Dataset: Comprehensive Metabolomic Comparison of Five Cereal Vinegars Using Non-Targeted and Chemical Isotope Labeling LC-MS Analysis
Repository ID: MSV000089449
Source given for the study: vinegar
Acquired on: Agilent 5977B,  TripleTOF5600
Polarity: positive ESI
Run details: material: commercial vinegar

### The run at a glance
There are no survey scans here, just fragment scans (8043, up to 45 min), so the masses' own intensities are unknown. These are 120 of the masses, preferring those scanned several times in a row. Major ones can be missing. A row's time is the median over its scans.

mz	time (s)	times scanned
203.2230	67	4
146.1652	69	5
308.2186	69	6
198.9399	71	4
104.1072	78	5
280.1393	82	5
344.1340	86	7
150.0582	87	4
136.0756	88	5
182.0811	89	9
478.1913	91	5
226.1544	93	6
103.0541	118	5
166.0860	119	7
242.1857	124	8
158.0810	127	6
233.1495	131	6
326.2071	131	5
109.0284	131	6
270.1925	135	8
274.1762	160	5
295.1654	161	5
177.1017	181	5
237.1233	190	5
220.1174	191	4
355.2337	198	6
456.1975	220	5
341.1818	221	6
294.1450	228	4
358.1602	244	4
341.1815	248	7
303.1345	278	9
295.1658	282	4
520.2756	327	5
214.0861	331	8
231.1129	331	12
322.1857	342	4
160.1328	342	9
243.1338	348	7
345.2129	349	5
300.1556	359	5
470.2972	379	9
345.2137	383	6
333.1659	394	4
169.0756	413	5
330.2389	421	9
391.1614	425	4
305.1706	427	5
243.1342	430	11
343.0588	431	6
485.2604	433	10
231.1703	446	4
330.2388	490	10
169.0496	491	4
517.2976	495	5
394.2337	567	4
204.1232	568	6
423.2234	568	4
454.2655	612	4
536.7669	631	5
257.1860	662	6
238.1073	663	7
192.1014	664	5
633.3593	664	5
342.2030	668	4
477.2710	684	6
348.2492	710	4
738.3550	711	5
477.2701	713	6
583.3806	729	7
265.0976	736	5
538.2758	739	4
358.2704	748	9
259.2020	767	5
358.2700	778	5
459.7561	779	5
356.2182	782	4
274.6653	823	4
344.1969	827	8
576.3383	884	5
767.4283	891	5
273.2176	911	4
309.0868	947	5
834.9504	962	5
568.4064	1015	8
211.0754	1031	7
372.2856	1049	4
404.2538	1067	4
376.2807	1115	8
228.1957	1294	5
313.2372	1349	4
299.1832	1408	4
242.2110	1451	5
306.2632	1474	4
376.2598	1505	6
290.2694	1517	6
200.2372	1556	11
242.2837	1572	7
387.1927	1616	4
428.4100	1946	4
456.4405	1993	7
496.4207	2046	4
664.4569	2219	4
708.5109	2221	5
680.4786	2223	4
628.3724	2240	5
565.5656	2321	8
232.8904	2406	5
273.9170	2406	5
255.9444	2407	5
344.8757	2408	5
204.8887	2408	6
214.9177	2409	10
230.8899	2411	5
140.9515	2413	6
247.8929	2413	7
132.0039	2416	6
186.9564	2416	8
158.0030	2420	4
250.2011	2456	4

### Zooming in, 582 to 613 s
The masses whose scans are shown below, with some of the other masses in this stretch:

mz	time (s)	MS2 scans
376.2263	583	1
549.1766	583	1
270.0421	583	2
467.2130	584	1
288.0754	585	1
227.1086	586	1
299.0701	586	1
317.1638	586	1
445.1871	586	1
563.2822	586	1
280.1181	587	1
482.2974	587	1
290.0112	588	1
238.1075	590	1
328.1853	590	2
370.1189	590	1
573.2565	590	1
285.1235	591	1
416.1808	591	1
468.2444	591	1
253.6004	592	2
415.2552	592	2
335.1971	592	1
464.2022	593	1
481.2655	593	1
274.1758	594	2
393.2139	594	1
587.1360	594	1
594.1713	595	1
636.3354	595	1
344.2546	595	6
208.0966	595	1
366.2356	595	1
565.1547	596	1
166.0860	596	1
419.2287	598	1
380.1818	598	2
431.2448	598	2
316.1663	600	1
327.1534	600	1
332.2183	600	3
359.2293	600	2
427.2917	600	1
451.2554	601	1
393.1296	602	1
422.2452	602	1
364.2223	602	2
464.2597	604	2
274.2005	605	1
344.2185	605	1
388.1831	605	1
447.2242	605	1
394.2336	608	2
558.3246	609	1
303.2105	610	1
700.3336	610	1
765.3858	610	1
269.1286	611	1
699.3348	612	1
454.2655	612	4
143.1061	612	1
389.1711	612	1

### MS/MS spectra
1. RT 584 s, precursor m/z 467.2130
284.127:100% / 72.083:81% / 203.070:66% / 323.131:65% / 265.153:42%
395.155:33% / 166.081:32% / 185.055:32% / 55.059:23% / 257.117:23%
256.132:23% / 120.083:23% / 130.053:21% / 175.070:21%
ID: Ion formula probably C21H31N4O8+. Confidence 0.59. Class: Polypeptides.
Assigned peaks: m/z 257.117 C16H17O3+ | m/z 203.070 C12H11O3+ | m/z 130.053 C8H6N2+•

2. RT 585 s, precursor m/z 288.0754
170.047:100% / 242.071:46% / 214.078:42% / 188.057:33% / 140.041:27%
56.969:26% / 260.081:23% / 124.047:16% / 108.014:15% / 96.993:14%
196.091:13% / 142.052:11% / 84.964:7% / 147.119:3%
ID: Precursor loses CO to 260.081, CH2O2 to 242.071.

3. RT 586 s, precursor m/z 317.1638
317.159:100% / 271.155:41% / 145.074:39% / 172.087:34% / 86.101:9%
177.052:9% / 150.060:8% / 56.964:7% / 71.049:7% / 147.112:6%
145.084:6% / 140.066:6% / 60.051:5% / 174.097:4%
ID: By mass alone: 71.049 C4H7O+.

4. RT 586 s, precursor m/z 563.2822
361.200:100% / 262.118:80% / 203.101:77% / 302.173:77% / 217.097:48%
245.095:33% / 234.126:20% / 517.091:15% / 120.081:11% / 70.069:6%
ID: Ion formula probably C26H39N6O8+. Confidence 0.57.
Assigned peaks: m/z 262.118 C13H16N3O3+ | m/z 234.126 C14H18O3+• | m/z 217.097 C12H13N2O2+ | m/z 120.081 C8H10N+
Candidates for C26H38N6O8 [M+H]+, with the chance of each: CC(C)C(NC(=O)C(Cc1ccccc1)NC(=O)C(N)CC(N)=O)C(=O)NC(CO)C(=O)N1CCCC1C(=O)O (in silico), p=0.12 | none of these, p=0.88

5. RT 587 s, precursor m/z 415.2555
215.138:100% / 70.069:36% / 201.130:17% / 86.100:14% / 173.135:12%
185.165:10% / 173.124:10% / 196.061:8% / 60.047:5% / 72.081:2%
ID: The ion is C19H35N4O6+. This scan alone may not settle the call.

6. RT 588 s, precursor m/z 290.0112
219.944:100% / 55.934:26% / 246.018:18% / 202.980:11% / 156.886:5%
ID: Likely inorganic or metal-containing ion. Confidence 0.65.

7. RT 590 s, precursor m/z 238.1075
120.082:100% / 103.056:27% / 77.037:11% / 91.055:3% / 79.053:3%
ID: The ion is C12H16NO4+. This scan alone may not settle the call. Some main peaks are unassigned, so the spectrum may be mixed.

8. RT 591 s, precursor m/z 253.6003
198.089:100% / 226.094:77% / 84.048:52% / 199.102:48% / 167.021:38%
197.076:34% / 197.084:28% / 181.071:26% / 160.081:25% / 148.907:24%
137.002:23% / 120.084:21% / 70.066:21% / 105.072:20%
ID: No confident match or formula.

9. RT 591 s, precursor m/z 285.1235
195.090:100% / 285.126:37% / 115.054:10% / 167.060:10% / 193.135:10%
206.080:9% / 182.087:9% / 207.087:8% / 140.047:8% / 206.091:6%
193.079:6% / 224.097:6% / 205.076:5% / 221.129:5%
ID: C16H17N2O3+; most likely C16H16N2O3 as [M+H]+. No structure assigned. Confidence 0.70.
Assigned peaks: m/z 285.126 C16H17N2O3+ precursor | m/z 205.076 C14H9N2+ | m/z 195.090 C10H13NO3+• | m/z 167.060 C11H7N2+ | m/z 115.054 C9H7+

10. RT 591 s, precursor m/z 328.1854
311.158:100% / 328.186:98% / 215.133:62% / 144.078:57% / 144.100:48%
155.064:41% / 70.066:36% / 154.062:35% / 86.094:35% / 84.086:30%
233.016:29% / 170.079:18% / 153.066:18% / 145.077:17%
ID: By mass alone: 153.066 C7H9N2O2+, 70.066 C4H8N+.

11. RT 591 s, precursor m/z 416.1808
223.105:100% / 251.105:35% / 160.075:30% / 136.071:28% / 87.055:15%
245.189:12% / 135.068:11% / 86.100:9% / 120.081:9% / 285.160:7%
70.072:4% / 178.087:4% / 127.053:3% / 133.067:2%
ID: Likely Ser-Tyr-Phe, NC(CO)C(=O)NC(Cc1ccc(O)cc1)C(=O)NC(Cc1ccccc1)C(=O)O or a close isomer (C21H25N3O6, [M+H]+). Confidence 0.70.
Assigned peaks: m/z 285.160 C17H21N2O2+ | m/z 251.105 C15H13N3O+• | m/z 160.075 C10H10NO+ | m/z 136.071 C3H10N3O3+ | m/z 135.068 C8H9NO+• | m/z 120.081 C8H10N+ | m/z 87.055 C3H7N2O+

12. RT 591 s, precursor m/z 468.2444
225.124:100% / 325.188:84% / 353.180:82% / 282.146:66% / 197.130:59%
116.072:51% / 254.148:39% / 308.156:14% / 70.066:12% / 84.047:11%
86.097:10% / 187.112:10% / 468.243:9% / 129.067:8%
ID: C21H34N5O7+; most likely C21H33N5O7 as [M+H]+. No structure assigned. This scan alone may not settle the call. Confidence 0.76.
Assigned peaks: m/z 468.243 C21H34N5O7+ precursor | m/z 325.188 C15H25N4O4+ | m/z 308.156 C10H22N5O6+ | m/z 282.146 C13H20N3O4+ | m/z 225.124 C11H17N2O3+ | m/z 197.130 C10H17N2O2+ | m/z 187.112 C13H15O+ | m/z 116.072 C5H10NO2+ | m/z 86.097 C5H12N+ | m/z 70.066 C4H8N+
Candidates for C21H33N5O7 [M+H]+, with the chance of each: CCC(C)C(NC(=O)C(CCC(N)=O)NC(=O)C1CCC(=O)N1)C(=O)N1CCCC1C(=O)O (in silico), p=0.14 | none of these, p=0.86

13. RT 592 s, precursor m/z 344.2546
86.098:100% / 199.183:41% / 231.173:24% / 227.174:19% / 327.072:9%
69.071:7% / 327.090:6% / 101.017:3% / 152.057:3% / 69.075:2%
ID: The ion is C17H34N3O4+. This scan alone may not settle the call. Some main peaks are unassigned, so the spectrum may be mixed.

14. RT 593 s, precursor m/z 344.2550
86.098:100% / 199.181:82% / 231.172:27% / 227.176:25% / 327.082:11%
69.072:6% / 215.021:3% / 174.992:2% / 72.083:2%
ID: C17H34N3O4+; most likely C17H33N3O4 as [M+H]+. No structure assigned. This scan alone may not settle the call. Confidence 0.85.
Assigned peaks: m/z 231.172 C11H23N2O3+ | m/z 227.176 C12H23N2O2+ | m/z 199.181 C11H23N2O+

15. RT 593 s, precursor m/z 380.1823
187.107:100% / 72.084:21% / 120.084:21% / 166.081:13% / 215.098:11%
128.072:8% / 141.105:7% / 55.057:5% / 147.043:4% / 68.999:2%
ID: C18H26N3O6+; most likely C18H25N3O6 as [M+H]+. No structure assigned. This scan alone may not settle the call. Confidence 0.90.
Assigned peaks: m/z 187.107 C8H15N2O3+
Candidates for C18H25N3O6 [M+H]+, with the chance of each: Asp-Val-Phe, CC(C)C(NC(=O)C(N)CC(=O)O)C(=O)NC(Cc1ccccc1)C(=O)O, p=0.27 | Val-Asp-Phe, CC(C)C(N)C(=O)NC(CC(=O)O)C(=O)NC(Cc1ccccc1)C(=O)O, p=0.10 | none of these, p=0.63

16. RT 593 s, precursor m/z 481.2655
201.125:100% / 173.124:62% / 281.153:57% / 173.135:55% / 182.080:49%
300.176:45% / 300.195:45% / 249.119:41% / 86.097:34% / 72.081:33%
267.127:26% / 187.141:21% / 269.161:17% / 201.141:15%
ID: By mass alone: 86.097 C5H12N+, 72.081 C4H10N+.

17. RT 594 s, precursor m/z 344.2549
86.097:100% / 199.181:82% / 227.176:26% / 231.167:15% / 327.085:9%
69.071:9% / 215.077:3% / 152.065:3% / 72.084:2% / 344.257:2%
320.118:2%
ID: C17H34N3O4+; most likely C17H33N3O4 as [M+H]+. No structure assigned. Confidence 0.99.
Assigned peaks: m/z 344.257 C17H34N3O4+ precursor | m/z 227.176 C12H23N2O2+ | m/z 199.181 C11H23N2O+ | m/z 86.097 C5H12N+ | m/z 69.071 C5H9+
Candidates for C17H33N3O4 [M+H]+, with the chance of each: Ile-Ile-Val, CCC(C)C(N)C(=O)NC(C(=O)NC(C(=O)O)C(C)C)C(C)CC, p=0.18 | Leu-Ile-Val, CCC(C)C(NC(=O)C(N)CC(C)C)C(=O)NC(C(=O)O)C(C)C, p=0.07 | Ile-Leu-Val, CCC(C)C(N)C(=O)NC(CC(C)C)C(=O)NC(C(=O)O)C(C)C, p=0.07 | Leu-Leu-Val, CC(C)CC(N)C(=O)NC(CC(C)C)C(=O)NC(C(=O)O)C(C)C, p=0.05 | none of these, p=0.63

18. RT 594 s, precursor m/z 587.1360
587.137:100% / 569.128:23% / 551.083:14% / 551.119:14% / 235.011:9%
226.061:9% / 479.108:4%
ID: [M+Na]+ of C26H28O14; a weak lead is Schaftoside, O=c1cc(-c2ccc(O)cc2)oc2c(C3OCC(O)C(O)C3O)c(O)c(C3OC(CO)C(O)C(O)C3O)c(O)c12 or something close to it. Confidence 0.56.
Assigned peaks: m/z 587.137 C26H28NaO14+ precursor | m/z 569.128 C26H26NaO13+ (H2O lost) | m/z 226.061 C12H11NaO3+•
Candidates for C26H28O14 [M+Na]+, with the chance of each: Schaftoside, O=c1cc(-c2ccc(O)cc2)oc2c(C3OCC(O)C(O)C3O)c(O)c(C3OC(CO)C(O)C(O)C3O)c(O)c12, p=0.34 | Apigenin 6-C-glucoside 8-C-arabinoside, O=c1cc(-c2ccc(O)cc2)oc2c(C3OC(CO)C(O)C3O)c(O)c(C3OC(CO)C(O)C(O)C3O)c(O)c12, p=0.05 | none of these, p=0.61

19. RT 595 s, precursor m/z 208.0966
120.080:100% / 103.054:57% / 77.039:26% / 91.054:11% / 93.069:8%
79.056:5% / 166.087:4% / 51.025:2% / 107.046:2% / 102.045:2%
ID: [M+H]+, C11H13NO3, CC(=O)NC(Cc1ccccc1)C(=O)O, N-acetylphenylalanine [level 2]. Compound class: Organic acids and derivatives / Carboxylic acids and derivatives.
Assigned peaks: m/z 103.054 C8H7+ | m/z 93.069 C7H9+ | m/z 91.054 C7H7+ benzyl/tropylium | m/z 77.039 C6H5+ phenyl

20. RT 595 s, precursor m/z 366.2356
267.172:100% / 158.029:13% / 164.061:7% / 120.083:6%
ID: Ion formula probably C17H33N3NaO4+. Confidence 0.56.
Candidates for C17H33N3O4 [M+Na]+, with the chance of each: Val-Ile-Ile, CCC(C)C(NC(=O)C(NC(=O)C(N)C(C)C)C(C)CC)C(=O)O, p=0.15 | Val-Leu-Ile, CCC(C)C(NC(=O)C(CC(C)C)NC(=O)C(N)C(C)C)C(=O)O, p=0.04 | Val-Ile-Leu, CCC(C)C(NC(=O)C(N)C(C)C)C(=O)NC(CC(C)C)C(=O)O, p=0.04 | Ile-Val-Leu, CCC(C)C(N)C(=O)NC(C(=O)NC(CC(C)C)C(=O)O)C(C)C, p=0.03 | none of these, p=0.74

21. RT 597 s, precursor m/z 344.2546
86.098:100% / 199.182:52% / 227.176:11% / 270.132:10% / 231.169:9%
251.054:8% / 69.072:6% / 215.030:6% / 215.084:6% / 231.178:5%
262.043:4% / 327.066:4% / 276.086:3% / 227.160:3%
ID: The ion is C17H34N3O4+. This scan alone may not settle the call. Some main peaks are unassigned, so the spectrum may be mixed.

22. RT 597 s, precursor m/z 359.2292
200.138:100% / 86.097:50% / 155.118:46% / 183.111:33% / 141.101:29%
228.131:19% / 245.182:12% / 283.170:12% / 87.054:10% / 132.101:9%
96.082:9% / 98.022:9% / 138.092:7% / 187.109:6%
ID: The ion is C16H31N4O5+. This scan alone may not settle the call.

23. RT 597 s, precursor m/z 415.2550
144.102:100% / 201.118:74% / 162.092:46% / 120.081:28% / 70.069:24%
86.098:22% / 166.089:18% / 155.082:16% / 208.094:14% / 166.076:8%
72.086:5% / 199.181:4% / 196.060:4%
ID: C19H35N4O6+; most likely C19H34N4O6 as [M+H]+. No structure assigned. This scan alone may not settle the call. Confidence 0.87.
Assigned peaks: m/z 208.094 C6H14N3O5+ | m/z 199.181 C11H23N2O+ | m/z 196.060 C9H10NO4+ | m/z 162.092 C10H12NO+ | m/z 155.082 C7H11N2O2+ | m/z 144.102 C7H14NO2+ | m/z 120.081 C8H10N+

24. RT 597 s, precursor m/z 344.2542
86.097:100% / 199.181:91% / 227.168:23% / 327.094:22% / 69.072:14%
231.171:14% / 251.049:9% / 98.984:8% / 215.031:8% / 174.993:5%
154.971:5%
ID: [M+H]+ of C17H33N3O4; a weak lead is Leu-Leu-Val, CC(C)CC(N)C(=O)NC(CC(C)C)C(=O)NC(C(=O)O)C(C)C or something close to it. Confidence 0.50.
Assigned peaks: m/z 231.171 C11H23N2O3+ | m/z 227.168 C16H21N+• | m/z 199.181 C11H23N2O+ | m/z 86.097 C5H12N+

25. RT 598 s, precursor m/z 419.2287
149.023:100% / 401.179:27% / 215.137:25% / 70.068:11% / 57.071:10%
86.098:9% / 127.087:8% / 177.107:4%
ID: By mass alone: 127.087 C6H11N2O+, 57.071 C4H9+.

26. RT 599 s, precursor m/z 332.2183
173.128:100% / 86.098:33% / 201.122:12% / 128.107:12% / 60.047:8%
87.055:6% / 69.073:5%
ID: C15H30N3O5+; most likely C15H29N3O5 as [M+H]+. No structure assigned. This scan alone may not settle the call. Confidence 0.90.
Assigned peaks: m/z 173.128 C8H17N2O2+ | m/z 128.107 C7H14NO+ | m/z 87.055 C3H7N2O+ | m/z 86.098 C5H12N+
Candidates for C15H29N3O5 [M+H]+, with the chance of each: Ile-Ser-Ile, CCC(C)C(N)C(=O)NC(CO)C(=O)NC(C(=O)O)C(C)CC, p=0.09 | Leu-Ser-Leu, CC(C)CC(N)C(=O)NC(CO)C(=O)NC(CC(C)C)C(=O)O, p=0.05 | Ile-Ser-Leu, CCC(C)C(N)C(=O)NC(CO)C(=O)NC(CC(C)C)C(=O)O, p=0.04 | Leu-Ser-Ile, CCC(C)C(NC(=O)C(CO)NC(=O)C(N)CC(C)C)C(=O)O, p=0.03 | none of these, p=0.79

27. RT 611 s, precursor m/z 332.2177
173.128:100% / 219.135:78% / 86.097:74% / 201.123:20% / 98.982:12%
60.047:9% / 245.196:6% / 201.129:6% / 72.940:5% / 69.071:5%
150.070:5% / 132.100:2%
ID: C15H30N3O5+; most likely C15H29N3O5 as [M+H]+. No structure assigned. Confidence 0.97.
Assigned peaks: m/z 219.135 C9H19N2O4+ | m/z 173.128 C8H17N2O2+ | m/z 86.097 C5H12N+
Candidates for C15H29N3O5 [M+H]+, with the chance of each: Ile-Ser-Ile, CCC(C)C(N)C(=O)NC(CO)C(=O)NC(C(=O)O)C(C)CC, p=0.11 | Leu-Ser-Leu, CC(C)CC(N)C(=O)NC(CO)C(=O)NC(CC(C)C)C(=O)O, p=0.06 | Ile-Ser-Leu, CCC(C)C(N)C(=O)NC(CO)C(=O)NC(CC(C)C)C(=O)O, p=0.04 | Leu-Ser-Ile, CCC(C)C(NC(=O)C(CO)NC(=O)C(N)CC(C)C)C(=O)O, p=0.04 | none of these, p=0.75

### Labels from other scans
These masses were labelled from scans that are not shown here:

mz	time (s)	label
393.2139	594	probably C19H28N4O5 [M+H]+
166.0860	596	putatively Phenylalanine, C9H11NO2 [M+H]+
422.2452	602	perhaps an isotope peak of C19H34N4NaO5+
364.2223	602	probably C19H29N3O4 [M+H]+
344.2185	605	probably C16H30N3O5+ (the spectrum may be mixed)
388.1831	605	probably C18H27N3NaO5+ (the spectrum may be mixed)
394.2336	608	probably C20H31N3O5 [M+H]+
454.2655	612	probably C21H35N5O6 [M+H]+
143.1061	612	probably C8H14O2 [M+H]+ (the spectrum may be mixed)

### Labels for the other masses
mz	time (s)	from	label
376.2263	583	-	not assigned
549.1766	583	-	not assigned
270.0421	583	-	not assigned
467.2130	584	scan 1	tentatively C21H31N4O8+
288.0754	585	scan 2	not assigned
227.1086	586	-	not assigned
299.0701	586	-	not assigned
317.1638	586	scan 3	not assigned
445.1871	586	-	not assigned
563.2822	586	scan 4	tentatively C26H39N6O8+
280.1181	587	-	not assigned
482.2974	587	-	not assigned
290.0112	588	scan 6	probably an inorganic or metal-containing ion
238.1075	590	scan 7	probably C12H16NO4+ (the spectrum may be mixed)
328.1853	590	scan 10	not assigned
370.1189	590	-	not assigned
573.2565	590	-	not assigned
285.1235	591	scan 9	probably C16H16N2O3 [M+H]+
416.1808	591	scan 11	likely Ser-Tyr-Phe or an isomer, C21H25N3O6 [M+H]+
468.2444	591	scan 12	probably C21H33N5O7 [M+H]+
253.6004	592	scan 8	not assigned
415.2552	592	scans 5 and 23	probably C19H34N4O6 [M+H]+
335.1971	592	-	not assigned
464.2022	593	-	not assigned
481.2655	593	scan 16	not assigned
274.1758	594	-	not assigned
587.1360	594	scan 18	tentatively Schaftoside or an isomer, C26H28O14 [M+Na]+
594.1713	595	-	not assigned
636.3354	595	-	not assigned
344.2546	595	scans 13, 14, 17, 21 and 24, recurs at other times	tentatively Leu-Leu-Val or an isomer, C17H33N3O4 [M+H]+ (perhaps background, or a peak's tail)
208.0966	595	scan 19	putatively N-acetylphenylalanine, C11H13NO3 [M+H]+
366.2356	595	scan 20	tentatively C17H33N3NaO4+
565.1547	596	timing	probably [M+H]+ of the molecule that gives 587.1360 (tentatively Schaftoside or an isomer)
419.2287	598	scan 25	not assigned
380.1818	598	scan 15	probably C18H25N3O6 [M+H]+
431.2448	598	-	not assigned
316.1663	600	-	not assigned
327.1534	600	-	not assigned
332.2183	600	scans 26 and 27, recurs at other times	probably C15H29N3O5 [M+H]+ (perhaps background, or a peak's tail)
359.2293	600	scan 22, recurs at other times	probably C16H31N4O5+ (perhaps background, or a peak's tail)
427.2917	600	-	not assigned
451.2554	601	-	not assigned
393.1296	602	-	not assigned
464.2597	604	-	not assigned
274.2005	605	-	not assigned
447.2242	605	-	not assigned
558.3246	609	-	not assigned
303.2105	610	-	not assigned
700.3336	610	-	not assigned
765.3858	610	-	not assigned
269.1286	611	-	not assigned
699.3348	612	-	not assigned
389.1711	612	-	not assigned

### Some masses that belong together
- At 594 s, 2 masses probably come from one molecule, tentatively Schaftoside or an isomer (C26H28O14): 587.1360 [M+Na]+ and 565.1547 [M+H]+.